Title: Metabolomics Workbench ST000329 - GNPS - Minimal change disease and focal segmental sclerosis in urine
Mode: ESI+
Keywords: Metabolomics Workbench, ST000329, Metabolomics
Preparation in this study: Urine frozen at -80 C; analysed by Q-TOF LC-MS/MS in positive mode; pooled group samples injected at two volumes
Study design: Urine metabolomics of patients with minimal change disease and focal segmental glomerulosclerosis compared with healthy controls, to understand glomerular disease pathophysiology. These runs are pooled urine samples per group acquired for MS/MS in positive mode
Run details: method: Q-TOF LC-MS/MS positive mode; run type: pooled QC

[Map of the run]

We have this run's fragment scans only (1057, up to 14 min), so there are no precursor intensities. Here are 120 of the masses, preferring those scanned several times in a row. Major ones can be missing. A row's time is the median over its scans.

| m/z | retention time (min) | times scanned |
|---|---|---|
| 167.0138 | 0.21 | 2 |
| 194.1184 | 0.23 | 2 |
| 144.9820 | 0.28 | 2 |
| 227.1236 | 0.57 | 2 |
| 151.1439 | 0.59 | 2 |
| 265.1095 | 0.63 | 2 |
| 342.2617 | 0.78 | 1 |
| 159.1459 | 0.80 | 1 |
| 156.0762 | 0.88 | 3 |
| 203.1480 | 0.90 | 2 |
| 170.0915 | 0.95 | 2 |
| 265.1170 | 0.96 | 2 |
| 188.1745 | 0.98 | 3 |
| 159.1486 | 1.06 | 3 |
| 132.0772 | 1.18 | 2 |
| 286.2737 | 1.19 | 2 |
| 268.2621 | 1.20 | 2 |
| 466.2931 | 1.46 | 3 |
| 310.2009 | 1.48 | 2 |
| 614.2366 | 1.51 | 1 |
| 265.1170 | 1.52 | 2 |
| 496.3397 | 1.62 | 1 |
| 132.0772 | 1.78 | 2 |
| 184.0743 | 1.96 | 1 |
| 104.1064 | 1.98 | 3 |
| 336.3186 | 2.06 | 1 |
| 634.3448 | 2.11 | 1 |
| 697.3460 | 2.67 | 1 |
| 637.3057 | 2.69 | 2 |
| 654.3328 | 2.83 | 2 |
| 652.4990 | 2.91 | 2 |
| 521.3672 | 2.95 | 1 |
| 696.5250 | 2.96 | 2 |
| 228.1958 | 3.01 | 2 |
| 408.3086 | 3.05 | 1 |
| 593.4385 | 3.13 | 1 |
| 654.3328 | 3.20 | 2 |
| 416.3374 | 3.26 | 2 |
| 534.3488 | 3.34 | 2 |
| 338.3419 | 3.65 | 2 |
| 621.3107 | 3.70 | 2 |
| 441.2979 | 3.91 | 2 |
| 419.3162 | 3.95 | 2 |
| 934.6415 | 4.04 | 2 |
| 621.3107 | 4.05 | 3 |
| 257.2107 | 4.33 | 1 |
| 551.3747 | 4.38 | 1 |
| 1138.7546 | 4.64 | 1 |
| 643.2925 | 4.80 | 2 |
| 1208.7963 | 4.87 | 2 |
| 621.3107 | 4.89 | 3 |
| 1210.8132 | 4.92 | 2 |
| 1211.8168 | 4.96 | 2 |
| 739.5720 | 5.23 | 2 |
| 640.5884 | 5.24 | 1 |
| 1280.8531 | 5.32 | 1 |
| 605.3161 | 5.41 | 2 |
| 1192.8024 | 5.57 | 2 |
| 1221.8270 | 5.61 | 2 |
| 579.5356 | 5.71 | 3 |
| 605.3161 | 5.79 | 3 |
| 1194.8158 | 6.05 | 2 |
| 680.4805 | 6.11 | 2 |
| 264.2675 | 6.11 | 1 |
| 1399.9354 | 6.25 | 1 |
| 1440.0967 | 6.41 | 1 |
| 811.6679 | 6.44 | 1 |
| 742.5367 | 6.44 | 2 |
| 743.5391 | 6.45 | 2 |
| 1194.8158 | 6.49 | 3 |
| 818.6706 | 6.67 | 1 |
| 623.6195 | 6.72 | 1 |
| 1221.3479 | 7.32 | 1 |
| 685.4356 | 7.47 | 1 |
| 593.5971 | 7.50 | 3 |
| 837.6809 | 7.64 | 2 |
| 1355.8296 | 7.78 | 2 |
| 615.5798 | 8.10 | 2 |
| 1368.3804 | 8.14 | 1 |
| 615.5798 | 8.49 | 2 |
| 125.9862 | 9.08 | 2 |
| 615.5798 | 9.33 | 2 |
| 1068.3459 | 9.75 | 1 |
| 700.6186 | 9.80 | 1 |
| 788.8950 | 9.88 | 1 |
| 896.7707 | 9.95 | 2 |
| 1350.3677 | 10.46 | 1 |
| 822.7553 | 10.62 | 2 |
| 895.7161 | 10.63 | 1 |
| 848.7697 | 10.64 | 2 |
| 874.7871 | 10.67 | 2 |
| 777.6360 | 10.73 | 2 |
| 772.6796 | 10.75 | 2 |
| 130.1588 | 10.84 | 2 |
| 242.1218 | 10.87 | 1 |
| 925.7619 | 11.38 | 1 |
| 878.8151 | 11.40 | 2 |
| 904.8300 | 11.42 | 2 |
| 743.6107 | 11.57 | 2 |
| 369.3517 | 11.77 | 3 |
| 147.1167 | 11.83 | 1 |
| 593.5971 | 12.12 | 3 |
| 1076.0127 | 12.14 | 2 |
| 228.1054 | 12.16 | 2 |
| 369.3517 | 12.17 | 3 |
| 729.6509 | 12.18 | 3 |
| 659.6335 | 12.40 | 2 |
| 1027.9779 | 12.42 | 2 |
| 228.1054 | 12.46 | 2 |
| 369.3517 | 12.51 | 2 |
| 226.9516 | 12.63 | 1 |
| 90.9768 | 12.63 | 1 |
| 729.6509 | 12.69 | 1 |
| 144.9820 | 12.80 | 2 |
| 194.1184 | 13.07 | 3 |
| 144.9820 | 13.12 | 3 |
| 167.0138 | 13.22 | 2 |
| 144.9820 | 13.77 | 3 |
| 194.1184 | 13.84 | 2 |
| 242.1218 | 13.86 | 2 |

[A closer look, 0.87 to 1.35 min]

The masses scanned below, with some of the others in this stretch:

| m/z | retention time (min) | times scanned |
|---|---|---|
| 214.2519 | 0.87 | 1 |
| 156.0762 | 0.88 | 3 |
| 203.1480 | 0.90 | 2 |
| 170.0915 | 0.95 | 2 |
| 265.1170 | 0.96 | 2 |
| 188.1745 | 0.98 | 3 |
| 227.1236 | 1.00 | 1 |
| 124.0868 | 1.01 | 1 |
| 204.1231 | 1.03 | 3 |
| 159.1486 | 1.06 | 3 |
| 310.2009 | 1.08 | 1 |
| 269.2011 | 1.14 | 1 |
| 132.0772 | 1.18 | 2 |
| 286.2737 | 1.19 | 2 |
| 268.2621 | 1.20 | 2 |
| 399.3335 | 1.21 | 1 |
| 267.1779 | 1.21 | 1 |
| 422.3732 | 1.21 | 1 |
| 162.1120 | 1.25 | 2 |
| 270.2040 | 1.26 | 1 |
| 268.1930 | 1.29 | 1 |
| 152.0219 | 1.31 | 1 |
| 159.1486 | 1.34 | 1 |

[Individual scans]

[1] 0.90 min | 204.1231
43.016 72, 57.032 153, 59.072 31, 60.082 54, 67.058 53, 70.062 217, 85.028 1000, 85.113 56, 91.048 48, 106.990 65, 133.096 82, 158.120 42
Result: Ion formula C9H18NO4+; adduct and structure open. This scan alone may not settle the call.
Peak formulas, by exact mass:
85.028 C4H5O2+
60.082 C3H10N+
57.032 C3H5O+
43.016 C2H3O+

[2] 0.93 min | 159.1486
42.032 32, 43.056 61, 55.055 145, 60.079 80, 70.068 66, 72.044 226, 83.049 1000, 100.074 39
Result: Ion formula C8H19N2O+; adduct and structure open.
Peak formulas, by exact mass:
83.049 C5H7O+
72.044 C3H6NO+ (C5H13N lost)
55.055 C4H7+
Structure candidates for C8H19N2O [M]+, most likely first:
(5-amino-5-oxopentyl)-trimethylazanium, C[N+](C)(C)CCCCC(N)=O 0.07
(5-amino-5-oxopentan-2-yl)-trimethylazanium, CC(CCC(N)=O)[N+](C)(C)C 0.04
CC(CC(N)=O)C[N+](C)(C)C (in silico) 0.03
none of these 0.86

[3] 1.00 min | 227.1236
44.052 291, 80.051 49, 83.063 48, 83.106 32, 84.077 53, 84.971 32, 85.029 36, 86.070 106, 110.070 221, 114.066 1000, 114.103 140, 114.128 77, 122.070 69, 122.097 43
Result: Ion formula C8H15N6O2+; adduct and structure open.
Peak formulas, by exact mass:
122.070 C6H8N3+
114.066 C4H8N3O+
110.070 C5H8N3+
86.070 C3H8N3+

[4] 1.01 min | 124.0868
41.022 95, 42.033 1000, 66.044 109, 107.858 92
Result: Tentatively 3,3'-Iminobispropanenitrile, N#CCCNCCC#N or a related isomer (C6H9N3, [M+H]+). Likely class: Organonitrogen compounds.
Peak formulas, by exact mass:
42.033 C2H4N+ (C4H6N2 lost)
Structure candidates for C6H9N3 [M+H]+, most likely first:
3,3'-Iminobispropanenitrile, N#CCCNCCC#N 0.48
none of these 0.52

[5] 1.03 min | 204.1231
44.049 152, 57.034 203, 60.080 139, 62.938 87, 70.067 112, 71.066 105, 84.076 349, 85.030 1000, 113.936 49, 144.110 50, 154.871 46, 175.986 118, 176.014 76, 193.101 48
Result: Ion formula C9H18NO4+; adduct and structure open.

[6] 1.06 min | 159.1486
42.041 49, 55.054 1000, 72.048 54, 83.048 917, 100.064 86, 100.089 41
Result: C8H19N2O+; most likely C8H18N2O as [M+H]+. No structure assigned.
Peak formulas, by exact mass:
83.048 C5H7O+
55.054 C4H7+

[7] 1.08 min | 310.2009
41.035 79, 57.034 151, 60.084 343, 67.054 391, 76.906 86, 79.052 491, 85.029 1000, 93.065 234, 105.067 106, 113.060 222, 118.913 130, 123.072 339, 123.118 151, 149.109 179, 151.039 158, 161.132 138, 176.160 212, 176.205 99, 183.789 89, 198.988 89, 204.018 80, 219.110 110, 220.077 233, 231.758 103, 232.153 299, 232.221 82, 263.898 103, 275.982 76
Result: C17H28NO4+; most likely C17H27NO4 as [M+H]+. No structure assigned. Some main peaks are unassigned, so the spectrum may be mixed.

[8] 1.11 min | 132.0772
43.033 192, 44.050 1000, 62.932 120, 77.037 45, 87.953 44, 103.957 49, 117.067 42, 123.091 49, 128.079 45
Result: Tentative composition C4H10N3O2+. Another ion of the same compound would help confirm this.
Peak formulas, by exact mass:
44.050 C2H6N+ (C2H4N2O2 lost)

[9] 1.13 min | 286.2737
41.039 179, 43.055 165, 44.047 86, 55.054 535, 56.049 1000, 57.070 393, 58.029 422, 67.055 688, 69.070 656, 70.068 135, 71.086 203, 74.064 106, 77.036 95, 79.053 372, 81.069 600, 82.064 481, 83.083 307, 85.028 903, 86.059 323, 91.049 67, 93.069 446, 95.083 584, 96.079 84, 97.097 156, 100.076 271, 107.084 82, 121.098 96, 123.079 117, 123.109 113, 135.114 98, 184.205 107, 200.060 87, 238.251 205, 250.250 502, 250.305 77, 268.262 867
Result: C17H36NO2+; most likely C17H35NO2 as [M+H]+. No structure assigned.
Peak formulas, by exact mass:
268.262 C17H34NO+ (H2O lost)
238.251 C16H32N+ (CH4O2 lost)
184.205 C12H26N+
123.079 C8H11O+
107.084 C8H11+
100.076 C5H10NO+
96.079 C6H10N+
93.069 C7H9+
86.059 C4H8NO+
85.028 C4H5O2+
82.064 C5H8N+
81.069 C6H9+
79.053 C6H7+
71.086 C5H11+
69.070 C5H9+
58.029 C2H4NO+
57.070 C4H9+
56.049 C3H6N+
55.054 C4H7+
43.055 C3H7+
41.039 C3H5+

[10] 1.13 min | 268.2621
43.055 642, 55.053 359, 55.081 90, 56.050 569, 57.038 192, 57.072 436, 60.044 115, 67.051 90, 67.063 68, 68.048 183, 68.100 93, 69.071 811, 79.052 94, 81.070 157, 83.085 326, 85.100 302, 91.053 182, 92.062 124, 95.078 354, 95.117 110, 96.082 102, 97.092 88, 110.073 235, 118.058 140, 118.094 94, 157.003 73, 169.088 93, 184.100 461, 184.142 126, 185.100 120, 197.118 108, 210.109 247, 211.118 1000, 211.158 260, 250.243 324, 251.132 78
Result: By mass alone: 85.100 C6H13+, 83.085 C6H11+, 81.070 C6H9+, 60.044 C2H6NO+, 56.050 C3H6N+, 55.053 C4H7+, 43.055 C3H7+.

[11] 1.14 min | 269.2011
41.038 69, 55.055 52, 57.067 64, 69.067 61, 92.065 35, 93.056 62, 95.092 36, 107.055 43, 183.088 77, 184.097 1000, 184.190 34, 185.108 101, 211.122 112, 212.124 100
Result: Ion formula C18H25N2+; adduct and structure open. This scan alone may not settle the call. Some main peaks are unassigned, so the spectrum may be mixed.

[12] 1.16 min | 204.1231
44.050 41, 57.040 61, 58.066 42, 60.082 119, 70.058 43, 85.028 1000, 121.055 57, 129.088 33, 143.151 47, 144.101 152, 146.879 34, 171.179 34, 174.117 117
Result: Ion formula C9H18NO4+; adduct and structure open.
Peak formulas, by exact mass:
144.101 C7H14NO2+ (C2H4O2 lost)
85.028 C4H5O2+
60.082 C3H10N+
58.066 C3H8N+
44.050 C2H6N+

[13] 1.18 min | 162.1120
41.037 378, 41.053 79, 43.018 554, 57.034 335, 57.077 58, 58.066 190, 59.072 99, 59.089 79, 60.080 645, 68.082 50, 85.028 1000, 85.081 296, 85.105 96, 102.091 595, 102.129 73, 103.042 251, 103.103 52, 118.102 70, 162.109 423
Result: Ion formula C7H16NO3+; adduct and structure open. Likely class: Organonitrogen compounds.
Peak formulas, by exact mass:
102.091 C5H12NO+ (C2H4O2 lost)
85.028 C4H5O2+
60.080 C3H10N+
58.066 C3H8N+
57.034 C3H5O+
43.018 C2H3O+

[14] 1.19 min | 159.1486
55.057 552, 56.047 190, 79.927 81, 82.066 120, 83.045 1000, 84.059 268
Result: Tentative composition C8H19N2O+. Some main peaks are unassigned, so the spectrum may be mixed.

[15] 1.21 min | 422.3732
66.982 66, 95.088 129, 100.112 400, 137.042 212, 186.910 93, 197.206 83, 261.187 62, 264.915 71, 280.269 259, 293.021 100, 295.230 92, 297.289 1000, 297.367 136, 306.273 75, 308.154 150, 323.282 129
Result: C25H48N3O2+; most likely C25H47N3O2 as [M+H]+. No structure assigned. This scan alone may not settle the call.
Peak formulas, by exact mass:
297.289 C18H37N2O+
100.112 C6H14N+
Structure candidates for C25H47N3O2 [M+H]+, most likely first:
O=C(CCCCCCCCCCCNC(=O)NC1CCCCC1)NC1CCCCC1 (in silico) 0.20
none of these 0.80

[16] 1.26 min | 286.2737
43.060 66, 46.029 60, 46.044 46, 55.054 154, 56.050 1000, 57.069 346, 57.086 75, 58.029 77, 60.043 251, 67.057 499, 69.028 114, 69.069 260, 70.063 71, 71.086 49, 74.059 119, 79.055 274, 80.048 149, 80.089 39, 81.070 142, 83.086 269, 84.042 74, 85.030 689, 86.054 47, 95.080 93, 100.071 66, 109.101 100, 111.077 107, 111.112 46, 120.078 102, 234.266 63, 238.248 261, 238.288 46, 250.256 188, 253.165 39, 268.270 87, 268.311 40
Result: C17H36NO2+; most likely C17H35NO2 as [M+H]+. No structure assigned.
Peak formulas, by exact mass:
109.101 C8H13+
83.086 C6H11+
81.070 C6H9+
80.048 C5H6N+
79.055 C6H7+
74.059 C3H8NO+
71.086 C5H11+
69.069 C5H9+
60.043 C2H6NO+
58.029 C2H4NO+
57.069 C4H9+
56.050 C3H6N+
55.054 C4H7+
46.029 CH4NO+

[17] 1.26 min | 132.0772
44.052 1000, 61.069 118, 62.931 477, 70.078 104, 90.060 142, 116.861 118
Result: Tentative composition C4H10N3O2+. Another ion of the same compound would help confirm this. Some main peaks are unassigned, so the spectrum may be mixed.

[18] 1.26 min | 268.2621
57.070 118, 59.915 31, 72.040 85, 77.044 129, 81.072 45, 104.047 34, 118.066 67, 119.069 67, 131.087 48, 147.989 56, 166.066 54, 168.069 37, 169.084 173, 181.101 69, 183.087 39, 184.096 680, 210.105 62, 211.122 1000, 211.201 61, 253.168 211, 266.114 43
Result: Tentative composition C17H34NO+. Another ion of the same compound would help confirm this. Some main peaks are unassigned, so the spectrum may be mixed.

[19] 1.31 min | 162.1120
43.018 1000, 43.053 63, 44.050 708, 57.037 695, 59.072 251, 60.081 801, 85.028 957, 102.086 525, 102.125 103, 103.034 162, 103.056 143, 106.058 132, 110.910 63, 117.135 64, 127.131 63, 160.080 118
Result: Ion formula C7H16NO3+; adduct and structure open.
Peak formulas, by exact mass:
85.028 C4H5O2+
60.081 C3H10N+
44.050 C2H6N+
43.053 C3H7+
43.018 C2H3O+

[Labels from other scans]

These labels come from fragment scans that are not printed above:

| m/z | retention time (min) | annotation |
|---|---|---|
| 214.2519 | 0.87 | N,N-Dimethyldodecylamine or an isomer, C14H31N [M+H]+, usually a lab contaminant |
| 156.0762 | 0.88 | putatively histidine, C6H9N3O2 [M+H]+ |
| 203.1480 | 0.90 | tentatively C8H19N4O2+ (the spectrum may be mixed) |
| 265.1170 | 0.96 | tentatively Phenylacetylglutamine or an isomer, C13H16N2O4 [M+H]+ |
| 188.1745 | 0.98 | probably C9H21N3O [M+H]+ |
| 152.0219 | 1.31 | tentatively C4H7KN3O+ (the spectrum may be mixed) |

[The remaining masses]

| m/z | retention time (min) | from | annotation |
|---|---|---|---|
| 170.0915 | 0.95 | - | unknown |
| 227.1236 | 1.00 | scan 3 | C8H15N6O2+ |
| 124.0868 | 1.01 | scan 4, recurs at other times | tentatively 3,3'-Iminobispropanenitrile or an isomer, C6H9N3 [M+H]+ (perhaps background, or a peak's tail) |
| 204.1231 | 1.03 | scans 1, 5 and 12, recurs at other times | probably C9H18NO4+ (perhaps background, or a peak's tail) |
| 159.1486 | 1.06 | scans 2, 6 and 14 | probably C8H18N2O [M+H]+ |
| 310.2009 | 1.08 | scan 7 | probably C17H27NO4 [M+H]+ (the spectrum may be mixed) |
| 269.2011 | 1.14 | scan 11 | probably C18H25N2+ (the spectrum may be mixed) |
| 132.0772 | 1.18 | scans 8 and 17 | tentatively C4H10N3O2+ |
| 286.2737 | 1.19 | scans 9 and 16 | probably C17H35NO2 [M+H]+ |
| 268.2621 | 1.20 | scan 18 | tentatively C17H34NO+ (the spectrum may be mixed) |
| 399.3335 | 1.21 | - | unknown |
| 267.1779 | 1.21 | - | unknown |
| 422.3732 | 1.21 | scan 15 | probably C25H47N3O2 [M+H]+ |
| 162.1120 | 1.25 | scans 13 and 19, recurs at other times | C7H16NO3+ (perhaps background, or a peak's tail) |
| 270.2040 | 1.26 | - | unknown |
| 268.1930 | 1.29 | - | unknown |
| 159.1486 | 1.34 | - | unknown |